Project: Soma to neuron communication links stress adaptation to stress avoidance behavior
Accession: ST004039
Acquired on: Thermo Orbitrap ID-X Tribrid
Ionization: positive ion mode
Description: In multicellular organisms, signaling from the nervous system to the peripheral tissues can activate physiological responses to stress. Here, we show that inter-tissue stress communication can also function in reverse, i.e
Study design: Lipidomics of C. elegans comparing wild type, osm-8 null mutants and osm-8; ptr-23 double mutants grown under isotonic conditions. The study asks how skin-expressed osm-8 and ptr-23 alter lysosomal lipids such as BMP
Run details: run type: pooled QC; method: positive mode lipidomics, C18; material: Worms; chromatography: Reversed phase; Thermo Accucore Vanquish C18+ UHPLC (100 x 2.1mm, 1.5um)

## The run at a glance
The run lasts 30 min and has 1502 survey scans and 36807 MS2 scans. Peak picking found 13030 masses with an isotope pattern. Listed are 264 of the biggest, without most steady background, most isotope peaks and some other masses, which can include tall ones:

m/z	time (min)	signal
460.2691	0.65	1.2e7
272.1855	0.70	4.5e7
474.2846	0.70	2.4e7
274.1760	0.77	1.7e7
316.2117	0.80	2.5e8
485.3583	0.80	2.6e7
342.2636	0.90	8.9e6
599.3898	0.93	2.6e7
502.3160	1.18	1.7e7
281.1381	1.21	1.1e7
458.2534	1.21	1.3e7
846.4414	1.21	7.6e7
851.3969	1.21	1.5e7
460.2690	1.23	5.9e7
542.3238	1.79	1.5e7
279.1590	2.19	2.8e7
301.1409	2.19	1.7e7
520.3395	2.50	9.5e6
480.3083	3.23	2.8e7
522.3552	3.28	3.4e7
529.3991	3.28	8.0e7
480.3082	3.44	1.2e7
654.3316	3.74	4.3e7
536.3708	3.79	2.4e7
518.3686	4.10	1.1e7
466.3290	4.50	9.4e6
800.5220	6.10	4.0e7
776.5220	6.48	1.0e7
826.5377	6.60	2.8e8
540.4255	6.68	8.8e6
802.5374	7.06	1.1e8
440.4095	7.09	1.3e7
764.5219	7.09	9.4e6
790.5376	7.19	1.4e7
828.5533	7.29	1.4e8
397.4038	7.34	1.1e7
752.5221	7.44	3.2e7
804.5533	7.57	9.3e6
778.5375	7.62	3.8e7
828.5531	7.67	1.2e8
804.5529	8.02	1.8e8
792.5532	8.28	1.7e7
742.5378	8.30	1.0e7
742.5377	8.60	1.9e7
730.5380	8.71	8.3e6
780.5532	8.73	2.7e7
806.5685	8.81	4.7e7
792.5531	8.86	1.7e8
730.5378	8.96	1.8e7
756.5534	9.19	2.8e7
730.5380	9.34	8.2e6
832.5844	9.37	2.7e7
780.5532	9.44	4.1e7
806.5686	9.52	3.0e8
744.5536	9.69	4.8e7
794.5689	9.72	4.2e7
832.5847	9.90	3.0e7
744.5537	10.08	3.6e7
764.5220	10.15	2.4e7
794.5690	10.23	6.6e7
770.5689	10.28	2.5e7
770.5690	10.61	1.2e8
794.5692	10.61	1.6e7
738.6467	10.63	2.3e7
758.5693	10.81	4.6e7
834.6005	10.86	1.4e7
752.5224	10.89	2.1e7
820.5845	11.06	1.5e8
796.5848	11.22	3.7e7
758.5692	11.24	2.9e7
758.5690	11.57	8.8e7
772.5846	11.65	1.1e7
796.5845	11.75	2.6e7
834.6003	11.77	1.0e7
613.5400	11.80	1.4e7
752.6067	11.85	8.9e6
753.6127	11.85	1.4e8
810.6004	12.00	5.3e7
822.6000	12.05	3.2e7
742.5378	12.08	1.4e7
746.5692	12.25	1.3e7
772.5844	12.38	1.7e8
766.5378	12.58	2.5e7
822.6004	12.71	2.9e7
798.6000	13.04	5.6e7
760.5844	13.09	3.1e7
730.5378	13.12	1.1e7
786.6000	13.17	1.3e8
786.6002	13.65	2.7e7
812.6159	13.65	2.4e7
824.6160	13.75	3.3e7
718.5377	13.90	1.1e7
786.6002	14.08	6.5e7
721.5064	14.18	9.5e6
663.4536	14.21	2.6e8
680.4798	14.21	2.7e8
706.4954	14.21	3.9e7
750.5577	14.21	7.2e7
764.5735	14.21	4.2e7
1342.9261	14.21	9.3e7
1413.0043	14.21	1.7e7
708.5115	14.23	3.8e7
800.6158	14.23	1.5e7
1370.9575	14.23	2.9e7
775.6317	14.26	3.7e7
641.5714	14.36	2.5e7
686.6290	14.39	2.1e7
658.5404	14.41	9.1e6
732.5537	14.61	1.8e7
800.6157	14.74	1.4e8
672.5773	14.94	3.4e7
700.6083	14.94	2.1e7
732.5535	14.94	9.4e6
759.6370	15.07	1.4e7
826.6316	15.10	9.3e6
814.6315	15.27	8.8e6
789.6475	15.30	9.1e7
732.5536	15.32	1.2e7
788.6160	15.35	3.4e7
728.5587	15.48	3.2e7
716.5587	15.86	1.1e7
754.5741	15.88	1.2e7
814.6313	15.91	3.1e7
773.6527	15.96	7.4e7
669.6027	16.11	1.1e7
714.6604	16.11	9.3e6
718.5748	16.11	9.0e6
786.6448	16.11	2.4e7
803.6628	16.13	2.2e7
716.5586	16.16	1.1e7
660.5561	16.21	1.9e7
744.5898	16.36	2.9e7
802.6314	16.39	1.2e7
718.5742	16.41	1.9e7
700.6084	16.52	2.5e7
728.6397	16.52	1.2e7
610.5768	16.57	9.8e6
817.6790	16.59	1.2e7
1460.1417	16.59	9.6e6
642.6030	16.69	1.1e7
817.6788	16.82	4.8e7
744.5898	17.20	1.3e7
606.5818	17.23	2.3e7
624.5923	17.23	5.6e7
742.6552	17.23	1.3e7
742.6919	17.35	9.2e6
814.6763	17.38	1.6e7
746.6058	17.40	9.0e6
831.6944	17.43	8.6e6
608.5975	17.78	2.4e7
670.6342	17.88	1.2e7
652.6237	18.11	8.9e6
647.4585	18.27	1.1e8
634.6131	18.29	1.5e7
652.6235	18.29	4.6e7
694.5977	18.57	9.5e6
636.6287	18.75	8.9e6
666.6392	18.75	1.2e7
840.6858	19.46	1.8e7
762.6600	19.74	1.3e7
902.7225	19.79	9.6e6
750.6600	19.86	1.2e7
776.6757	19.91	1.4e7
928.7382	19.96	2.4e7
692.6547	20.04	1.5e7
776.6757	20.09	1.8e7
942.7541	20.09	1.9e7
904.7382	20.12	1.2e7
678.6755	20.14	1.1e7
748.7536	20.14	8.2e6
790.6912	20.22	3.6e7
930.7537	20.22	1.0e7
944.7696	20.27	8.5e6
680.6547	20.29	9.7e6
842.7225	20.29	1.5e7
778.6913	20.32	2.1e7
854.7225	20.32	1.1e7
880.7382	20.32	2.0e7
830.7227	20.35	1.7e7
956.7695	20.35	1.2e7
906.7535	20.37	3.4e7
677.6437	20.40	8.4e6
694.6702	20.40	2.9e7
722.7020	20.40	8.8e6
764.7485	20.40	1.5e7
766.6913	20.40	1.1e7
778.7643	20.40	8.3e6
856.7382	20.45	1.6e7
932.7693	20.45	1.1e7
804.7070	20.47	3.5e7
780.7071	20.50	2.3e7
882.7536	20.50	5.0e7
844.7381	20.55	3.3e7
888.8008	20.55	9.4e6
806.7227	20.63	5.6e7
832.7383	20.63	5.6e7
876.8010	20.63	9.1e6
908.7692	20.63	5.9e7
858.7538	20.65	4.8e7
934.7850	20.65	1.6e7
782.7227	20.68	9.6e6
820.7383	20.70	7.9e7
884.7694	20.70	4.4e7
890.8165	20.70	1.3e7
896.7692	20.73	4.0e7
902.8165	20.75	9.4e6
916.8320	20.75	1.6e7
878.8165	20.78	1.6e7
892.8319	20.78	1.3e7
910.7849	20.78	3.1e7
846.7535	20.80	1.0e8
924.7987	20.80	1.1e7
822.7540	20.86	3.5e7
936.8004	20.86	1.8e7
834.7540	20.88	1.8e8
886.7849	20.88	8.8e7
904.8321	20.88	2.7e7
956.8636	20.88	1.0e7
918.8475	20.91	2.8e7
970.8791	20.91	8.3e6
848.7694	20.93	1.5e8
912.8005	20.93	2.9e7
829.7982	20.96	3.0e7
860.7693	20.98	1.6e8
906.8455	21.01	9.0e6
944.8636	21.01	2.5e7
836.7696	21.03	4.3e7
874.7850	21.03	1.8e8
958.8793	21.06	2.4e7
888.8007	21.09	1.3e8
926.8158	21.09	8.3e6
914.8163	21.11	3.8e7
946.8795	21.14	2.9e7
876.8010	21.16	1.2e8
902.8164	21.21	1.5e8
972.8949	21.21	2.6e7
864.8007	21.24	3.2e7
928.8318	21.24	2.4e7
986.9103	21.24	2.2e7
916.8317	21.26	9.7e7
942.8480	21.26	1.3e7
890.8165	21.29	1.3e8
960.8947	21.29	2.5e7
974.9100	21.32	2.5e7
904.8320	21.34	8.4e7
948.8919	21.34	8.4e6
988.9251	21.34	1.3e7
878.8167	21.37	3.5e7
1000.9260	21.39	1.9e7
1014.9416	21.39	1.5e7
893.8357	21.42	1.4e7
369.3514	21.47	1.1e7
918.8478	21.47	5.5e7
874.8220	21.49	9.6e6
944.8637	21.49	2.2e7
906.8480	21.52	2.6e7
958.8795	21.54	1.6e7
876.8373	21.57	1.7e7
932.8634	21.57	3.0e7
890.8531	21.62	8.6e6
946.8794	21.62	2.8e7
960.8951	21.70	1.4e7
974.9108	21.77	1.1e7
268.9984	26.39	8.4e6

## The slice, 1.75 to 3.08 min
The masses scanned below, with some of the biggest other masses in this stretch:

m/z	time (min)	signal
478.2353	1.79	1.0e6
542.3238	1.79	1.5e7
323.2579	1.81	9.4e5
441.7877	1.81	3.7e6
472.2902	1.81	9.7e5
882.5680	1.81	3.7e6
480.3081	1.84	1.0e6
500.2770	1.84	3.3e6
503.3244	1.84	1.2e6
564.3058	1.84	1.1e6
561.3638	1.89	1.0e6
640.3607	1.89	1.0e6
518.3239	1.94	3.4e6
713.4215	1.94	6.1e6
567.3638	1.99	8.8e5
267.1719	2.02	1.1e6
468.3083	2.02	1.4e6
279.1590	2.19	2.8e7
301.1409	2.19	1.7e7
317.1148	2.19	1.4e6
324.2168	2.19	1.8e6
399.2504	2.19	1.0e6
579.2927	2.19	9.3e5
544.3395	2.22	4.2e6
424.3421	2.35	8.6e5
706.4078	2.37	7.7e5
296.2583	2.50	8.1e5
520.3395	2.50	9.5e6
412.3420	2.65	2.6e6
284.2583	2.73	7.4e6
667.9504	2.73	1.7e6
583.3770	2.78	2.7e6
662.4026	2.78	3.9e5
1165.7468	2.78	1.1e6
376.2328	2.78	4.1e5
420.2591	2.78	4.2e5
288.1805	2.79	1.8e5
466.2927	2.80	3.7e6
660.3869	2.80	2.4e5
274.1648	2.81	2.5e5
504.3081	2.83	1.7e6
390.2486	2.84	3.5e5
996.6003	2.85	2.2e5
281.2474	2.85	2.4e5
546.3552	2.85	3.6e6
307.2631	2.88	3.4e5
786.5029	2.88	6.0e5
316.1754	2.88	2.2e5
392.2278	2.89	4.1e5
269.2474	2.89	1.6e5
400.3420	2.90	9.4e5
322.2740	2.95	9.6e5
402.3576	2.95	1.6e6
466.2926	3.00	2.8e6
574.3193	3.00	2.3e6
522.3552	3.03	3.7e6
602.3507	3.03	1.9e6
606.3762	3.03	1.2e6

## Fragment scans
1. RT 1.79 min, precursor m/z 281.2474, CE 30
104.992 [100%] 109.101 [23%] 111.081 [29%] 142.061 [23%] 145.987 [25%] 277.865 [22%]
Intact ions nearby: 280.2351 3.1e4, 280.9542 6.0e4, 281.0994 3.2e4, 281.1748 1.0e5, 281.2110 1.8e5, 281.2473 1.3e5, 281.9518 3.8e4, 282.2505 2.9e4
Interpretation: Ion formula probably C18H33O2+. A better scan would help confirm this. Much of the strong signal is not assigned to this ion. The spectrum may be mixed.

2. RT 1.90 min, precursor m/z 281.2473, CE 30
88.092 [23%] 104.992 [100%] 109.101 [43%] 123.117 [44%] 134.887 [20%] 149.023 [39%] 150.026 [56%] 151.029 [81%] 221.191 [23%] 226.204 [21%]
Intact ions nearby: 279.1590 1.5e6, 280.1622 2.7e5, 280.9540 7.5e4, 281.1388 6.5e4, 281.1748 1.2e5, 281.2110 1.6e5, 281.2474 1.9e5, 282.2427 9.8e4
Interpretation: Ion formula probably C18H33O2+. A better scan would help confirm this. Much of the strong signal is not assigned to this ion. The spectrum may be mixed.

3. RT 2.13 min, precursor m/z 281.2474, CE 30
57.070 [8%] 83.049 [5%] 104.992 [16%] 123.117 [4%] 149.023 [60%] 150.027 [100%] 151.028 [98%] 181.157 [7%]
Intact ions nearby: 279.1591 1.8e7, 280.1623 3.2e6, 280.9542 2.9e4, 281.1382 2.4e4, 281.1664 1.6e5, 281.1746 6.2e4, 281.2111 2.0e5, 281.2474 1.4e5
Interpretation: Ion formula probably C18H33O2+. A better scan would help confirm this. Much of the strong signal is not assigned to this ion. The spectrum may be mixed.

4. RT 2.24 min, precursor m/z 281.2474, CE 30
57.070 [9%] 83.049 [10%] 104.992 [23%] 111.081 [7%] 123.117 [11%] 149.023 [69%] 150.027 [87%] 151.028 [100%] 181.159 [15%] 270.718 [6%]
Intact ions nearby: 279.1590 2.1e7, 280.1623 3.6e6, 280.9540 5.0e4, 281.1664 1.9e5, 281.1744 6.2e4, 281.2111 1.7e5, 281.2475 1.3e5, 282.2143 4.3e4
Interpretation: Ion formula probably C18H33O2+. A better scan would help confirm this. Much of the strong signal is not assigned to this ion. The spectrum may be mixed.

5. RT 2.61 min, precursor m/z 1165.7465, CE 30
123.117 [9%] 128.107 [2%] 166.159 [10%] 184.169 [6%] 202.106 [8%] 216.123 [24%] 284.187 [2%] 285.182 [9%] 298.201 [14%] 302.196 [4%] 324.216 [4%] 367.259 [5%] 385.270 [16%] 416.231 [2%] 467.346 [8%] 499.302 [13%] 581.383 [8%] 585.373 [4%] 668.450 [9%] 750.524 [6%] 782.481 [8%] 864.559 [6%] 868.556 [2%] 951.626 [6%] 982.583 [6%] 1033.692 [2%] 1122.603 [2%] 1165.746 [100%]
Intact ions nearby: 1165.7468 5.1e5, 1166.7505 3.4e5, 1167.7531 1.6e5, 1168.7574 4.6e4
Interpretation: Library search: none. Formula: undetermined. By mass alone: 166.159 C11H20N+, 128.107 C7H14NO+, 123.117 C9H15+.

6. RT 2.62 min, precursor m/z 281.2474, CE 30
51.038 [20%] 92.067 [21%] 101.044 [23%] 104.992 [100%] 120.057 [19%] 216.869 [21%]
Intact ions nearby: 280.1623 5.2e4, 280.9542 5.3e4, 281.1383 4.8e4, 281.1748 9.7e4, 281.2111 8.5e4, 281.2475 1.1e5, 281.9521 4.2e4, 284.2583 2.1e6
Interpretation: Ion formula probably C18H33O2+. A better scan would help confirm this. Much of the strong signal is not assigned to this ion. The spectrum may be mixed.

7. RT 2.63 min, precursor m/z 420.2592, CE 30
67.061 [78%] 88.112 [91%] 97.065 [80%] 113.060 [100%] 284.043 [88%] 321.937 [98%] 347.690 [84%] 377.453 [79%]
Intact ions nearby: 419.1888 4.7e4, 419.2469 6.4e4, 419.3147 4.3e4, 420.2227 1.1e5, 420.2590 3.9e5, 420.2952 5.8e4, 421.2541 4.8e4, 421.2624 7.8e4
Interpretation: Ion formula probably C20H38NO8+. A better scan would help confirm this.

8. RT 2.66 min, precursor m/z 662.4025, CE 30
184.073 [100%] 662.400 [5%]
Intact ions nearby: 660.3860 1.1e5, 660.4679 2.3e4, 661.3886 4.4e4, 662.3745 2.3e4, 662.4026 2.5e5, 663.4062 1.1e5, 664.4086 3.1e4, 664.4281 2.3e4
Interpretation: Likely formula C33H60NO10P ([M+H]+, ion C33H61NO10P+).
Peak formulas, by exact mass:
184.073: C5H15NO4P+
662.400: precursor

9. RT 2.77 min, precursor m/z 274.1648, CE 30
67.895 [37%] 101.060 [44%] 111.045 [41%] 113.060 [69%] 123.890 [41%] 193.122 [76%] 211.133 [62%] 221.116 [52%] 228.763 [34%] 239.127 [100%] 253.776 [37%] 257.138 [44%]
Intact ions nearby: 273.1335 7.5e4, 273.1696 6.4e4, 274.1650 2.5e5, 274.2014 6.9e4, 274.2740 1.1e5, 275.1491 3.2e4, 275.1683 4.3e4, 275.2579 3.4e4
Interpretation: Likely formula C13H20O5 ([M+NH4]+, ion C13H24NO5+).
Peak formulas, by exact mass:
101.060: C5H9O2+
111.045: C6H7O2+
113.060: C6H9O2+
193.122: C12H17O2+
211.133: C12H19O3+
221.116: C13H17O3+
239.127: C13H19O4+
257.138: C13H21O5+

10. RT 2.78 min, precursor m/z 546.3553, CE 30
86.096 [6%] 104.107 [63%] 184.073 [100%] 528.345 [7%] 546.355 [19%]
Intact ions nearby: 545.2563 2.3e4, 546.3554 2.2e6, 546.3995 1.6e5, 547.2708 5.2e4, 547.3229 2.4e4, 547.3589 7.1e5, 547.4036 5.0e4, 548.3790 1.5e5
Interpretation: Level 3: LPC 20:3 | C28H52NO7P | [M+H]+. The chain is known only by its carbons and double bonds.
Peak formulas, by exact mass:
86.096: C5H12N+
104.107: C5H14NO+
184.073: C5H15NO4P+
528.345: C28H51NO6P+
546.355: precursor

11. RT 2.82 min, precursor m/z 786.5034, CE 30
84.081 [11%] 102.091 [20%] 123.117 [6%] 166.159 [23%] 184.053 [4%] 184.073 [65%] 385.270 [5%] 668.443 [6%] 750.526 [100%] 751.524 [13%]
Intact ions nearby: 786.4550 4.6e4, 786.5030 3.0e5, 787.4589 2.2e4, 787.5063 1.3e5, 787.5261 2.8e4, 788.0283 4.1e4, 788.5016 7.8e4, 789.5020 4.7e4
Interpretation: The ion is best explained as C45H73NO8P+.
Peak formulas, by exact mass:
84.081: C5H10N+
102.091: C5H12NO+
123.117: C9H15+
166.159: C11H20N+
184.073: C5H15NO4P+
385.270: C18H42O6P+
668.443: C40H63NO5P+

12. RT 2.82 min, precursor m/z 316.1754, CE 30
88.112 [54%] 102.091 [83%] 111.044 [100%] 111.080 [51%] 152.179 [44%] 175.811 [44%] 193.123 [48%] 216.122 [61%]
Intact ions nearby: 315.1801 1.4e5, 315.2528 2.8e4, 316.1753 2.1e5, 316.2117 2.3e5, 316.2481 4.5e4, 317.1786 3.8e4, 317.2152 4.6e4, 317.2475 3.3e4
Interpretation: Ion formula probably C15H26NO6+. A better scan would help confirm this. The spectrum may be mixed.
Peak formulas, by exact mass:
88.112: C5H14N+
102.091: C5H12NO+
111.044: C6H7O2+
111.080: C7H11O+
216.122: C10H18NO4+

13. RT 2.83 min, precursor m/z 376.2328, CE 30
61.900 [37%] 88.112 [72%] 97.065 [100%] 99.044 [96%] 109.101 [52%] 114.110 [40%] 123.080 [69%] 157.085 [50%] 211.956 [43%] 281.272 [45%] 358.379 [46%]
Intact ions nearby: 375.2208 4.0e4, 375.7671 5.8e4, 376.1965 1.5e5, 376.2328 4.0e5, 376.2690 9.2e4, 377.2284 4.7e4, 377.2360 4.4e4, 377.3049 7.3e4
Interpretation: Ion formula probably C18H34NO7+. A better scan would help confirm this.
Peak formulas, by exact mass:
88.112: C5H14N+
97.065: C6H9O+
99.044: C5H7O2+
109.101: C8H13+
123.080: C8H11O+
157.085: C8H13O3+

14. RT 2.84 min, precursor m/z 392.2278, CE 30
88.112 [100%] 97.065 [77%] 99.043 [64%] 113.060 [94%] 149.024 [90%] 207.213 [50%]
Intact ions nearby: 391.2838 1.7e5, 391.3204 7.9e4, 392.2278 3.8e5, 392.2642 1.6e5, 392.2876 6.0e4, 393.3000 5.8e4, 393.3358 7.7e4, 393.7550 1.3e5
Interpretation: Ion formula probably C18H34NO8+.
Peak formulas, by exact mass:
88.112: C5H14N+
97.065: C6H9O+
99.043: C5H7O2+
113.060: C6H9O2+
149.024: C8H5O3+

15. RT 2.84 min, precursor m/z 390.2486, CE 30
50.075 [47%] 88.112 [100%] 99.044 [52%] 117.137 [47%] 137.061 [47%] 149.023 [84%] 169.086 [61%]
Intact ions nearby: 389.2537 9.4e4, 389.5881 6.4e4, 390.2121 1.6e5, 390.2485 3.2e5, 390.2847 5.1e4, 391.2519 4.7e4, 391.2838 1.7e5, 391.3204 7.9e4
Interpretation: Ion formula probably C19H36NO7+. A better scan would help confirm this. The spectrum may be mixed.
Peak formulas, by exact mass:
88.112: C5H14N+
99.044: C5H7O2+
149.023: C8H5O3+
169.086: C9H13O3+

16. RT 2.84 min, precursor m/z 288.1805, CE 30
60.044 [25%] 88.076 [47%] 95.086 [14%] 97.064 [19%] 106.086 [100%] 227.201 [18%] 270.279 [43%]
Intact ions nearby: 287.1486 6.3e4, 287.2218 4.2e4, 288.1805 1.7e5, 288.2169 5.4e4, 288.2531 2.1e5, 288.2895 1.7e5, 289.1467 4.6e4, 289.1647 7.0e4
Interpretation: Ion formula probably C14H26NO5+. The spectrum may be mixed.
Peak formulas, by exact mass:
60.044: C2H6NO+
88.076: C4H10NO+
95.086: C7H11+
97.064: C6H9O+
106.086: C4H12NO2+

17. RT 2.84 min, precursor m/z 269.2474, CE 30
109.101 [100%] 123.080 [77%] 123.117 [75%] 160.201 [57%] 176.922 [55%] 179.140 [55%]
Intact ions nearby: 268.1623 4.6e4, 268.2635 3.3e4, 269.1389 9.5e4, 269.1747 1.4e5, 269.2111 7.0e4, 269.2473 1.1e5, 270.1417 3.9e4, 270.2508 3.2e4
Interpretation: Ion formula probably C17H33O2+. The spectrum may be mixed.
Peak formulas, by exact mass:
109.101: C8H13+
123.080: C8H11O+
123.117: C9H15+
Possible structures for C17H32O2 [M+H]+ (probability):
2,4-Heptadecanedione, CCCCCCCCCCCCCC(=O)CC(C)=O 10%
4-[3-(4-hydroxycyclohexyl)pentan-3-yl]cyclohexan-1-ol, CCC(CC)(C1CCC(O)CC1)C1CCC(O)CC1 5%
other 85%

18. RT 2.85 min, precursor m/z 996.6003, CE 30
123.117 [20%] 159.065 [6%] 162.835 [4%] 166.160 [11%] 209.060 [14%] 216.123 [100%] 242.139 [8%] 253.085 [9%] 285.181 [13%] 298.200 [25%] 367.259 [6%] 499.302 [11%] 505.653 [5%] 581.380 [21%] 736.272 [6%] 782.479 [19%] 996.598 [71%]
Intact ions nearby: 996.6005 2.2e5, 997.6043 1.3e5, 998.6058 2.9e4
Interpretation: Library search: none. Formula: undetermined. By mass alone: 159.065 C7H11O4+, 123.117 C9H15+.

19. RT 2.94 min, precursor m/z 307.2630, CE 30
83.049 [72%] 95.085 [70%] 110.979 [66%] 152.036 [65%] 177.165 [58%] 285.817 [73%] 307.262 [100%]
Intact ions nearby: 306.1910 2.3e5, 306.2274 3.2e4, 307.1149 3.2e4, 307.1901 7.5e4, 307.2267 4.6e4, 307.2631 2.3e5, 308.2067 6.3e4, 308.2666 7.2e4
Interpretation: Composition C20H35O2+; not identified further. A better scan would help confirm this.

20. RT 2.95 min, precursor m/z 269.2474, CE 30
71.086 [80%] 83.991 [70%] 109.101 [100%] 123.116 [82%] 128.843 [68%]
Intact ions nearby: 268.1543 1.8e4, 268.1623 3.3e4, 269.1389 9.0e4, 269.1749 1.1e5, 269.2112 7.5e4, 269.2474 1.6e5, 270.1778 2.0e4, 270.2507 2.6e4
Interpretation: Composition C17H33O2+; not identified further.
Peak formulas, by exact mass:
71.086: C5H11+
109.101: C8H13+
123.116: C9H15+
Possible structures for C17H32O2 [M+H]+ (probability):
2,4-Heptadecanedione, CCCCCCCCCCCCCC(=O)CC(C)=O 7%
[(Z)-7-methyltetradec-1-enyl] acetate, CCCCCCCC(C)CCCCC=COC(C)=O 6%
2-cyclohexyl-1-(1-ethoxy-3-methylcyclohexyl)ethanol, CCOC1(C(O)CC2CCCCC2)CCCC(C)C1 5%
2,6-dimethyl-9,9-di(propan-2-yloxy)nona-2,6-diene, CC(C)=CCCC(C)=CCC(OC(C)C)OC(C)C 4%
other 78%

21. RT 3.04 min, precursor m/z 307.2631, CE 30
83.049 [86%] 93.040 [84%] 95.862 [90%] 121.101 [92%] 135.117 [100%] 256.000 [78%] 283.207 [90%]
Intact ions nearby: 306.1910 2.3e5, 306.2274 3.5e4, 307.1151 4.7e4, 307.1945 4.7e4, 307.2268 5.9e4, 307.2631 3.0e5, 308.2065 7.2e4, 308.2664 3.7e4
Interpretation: Ion formula probably C20H35O2+. Much of the strong signal is not assigned to this ion.

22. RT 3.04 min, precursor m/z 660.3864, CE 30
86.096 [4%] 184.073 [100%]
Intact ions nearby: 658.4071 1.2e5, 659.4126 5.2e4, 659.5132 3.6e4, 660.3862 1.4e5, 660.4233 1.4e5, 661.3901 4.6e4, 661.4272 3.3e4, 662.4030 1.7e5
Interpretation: Composition C33H59NO10P+; not identified further. A better scan would help confirm this. The spectrum may be mixed.
Peak formulas, by exact mass:
86.096: C5H12N+
184.073: C5H15NO4P+

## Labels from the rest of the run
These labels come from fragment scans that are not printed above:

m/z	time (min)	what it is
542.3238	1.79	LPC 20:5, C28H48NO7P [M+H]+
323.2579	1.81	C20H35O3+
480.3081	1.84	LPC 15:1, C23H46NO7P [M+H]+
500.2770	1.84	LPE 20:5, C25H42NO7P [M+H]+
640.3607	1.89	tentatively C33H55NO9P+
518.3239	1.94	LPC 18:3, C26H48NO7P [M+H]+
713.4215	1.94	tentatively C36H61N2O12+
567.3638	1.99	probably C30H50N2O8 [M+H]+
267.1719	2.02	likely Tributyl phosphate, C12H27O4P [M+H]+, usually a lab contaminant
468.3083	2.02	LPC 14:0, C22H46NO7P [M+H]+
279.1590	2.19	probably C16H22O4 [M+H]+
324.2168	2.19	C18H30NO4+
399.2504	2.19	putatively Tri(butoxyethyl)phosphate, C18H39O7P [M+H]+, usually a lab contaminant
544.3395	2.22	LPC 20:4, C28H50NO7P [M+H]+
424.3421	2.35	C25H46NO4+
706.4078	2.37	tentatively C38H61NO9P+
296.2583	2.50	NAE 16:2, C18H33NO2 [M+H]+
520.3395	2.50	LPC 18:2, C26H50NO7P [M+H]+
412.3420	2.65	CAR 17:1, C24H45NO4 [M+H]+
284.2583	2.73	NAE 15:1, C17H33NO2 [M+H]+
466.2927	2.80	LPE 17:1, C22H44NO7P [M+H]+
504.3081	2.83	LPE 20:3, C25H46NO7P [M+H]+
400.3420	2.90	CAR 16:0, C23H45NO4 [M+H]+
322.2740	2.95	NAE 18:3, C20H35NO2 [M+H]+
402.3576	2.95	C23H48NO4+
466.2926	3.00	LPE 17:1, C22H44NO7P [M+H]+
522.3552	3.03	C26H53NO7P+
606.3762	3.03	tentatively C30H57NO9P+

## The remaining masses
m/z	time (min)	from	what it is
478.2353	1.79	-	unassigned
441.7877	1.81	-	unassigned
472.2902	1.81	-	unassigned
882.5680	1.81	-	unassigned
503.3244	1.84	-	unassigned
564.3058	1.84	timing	probably [M+Na]+ of the molecule that gives 542.3238 (LPC 20:5)
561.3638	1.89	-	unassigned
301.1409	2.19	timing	probably [M+Na]+ of the molecule that gives 279.1590 (C16H22O4)
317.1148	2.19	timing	probably [M+K]+ of the molecule that gives 279.1590 (C16H22O4)
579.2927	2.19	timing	probably [2M+Na]+ of the molecule that gives 279.1590 (C16H22O4)
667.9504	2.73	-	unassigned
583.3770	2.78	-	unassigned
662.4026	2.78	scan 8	probably C33H60NO10P [M+H]+
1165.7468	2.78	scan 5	unassigned
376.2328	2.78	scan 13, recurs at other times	tentatively C18H34NO7+ (perhaps background, or a peak's tail)
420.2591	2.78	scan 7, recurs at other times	tentatively C20H38NO8+ (perhaps background, or a peak's tail)
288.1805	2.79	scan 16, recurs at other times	tentatively C14H26NO5+ (the spectrum may be mixed) (perhaps background, or a peak's tail)
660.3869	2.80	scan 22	probably C33H59NO10P+ (the spectrum may be mixed)
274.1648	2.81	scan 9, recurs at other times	probably C13H20O5 [M+NH4]+ (perhaps background, or a peak's tail)
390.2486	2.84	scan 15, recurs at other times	tentatively C19H36NO7+ (the spectrum may be mixed) (perhaps background, or a peak's tail)
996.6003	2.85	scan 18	unassigned
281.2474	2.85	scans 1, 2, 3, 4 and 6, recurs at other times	tentatively C18H33O2+ (the spectrum may be mixed) (perhaps background, or a peak's tail)
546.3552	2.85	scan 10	LPC 20:3, C28H52NO7P [M+H]+
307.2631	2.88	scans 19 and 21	probably C20H35O2+
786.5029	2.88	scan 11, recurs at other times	C45H73NO8P+ (perhaps background, or a peak's tail)
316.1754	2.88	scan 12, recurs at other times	tentatively C15H26NO6+ (the spectrum may be mixed) (perhaps background, or a peak's tail)
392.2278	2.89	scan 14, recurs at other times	tentatively C18H34NO8+ (perhaps background, or a peak's tail)
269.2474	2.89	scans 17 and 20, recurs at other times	tentatively C17H33O2+ (the spectrum may be mixed) (perhaps background, or a peak's tail)
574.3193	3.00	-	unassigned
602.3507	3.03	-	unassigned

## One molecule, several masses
- At 1.79 min, 2 masses probably come from one molecule, LPC 20:5 (C28H48NO7P): 542.3238 [M+H]+ and 564.3058 [M+Na]+.
- At 2.19 min, 4 masses probably come from one molecule, C16H22O4: 279.1590 [M+H]+, 301.1409 [M+Na]+, 317.1148 [M+K]+ and 579.2927 [2M+Na]+.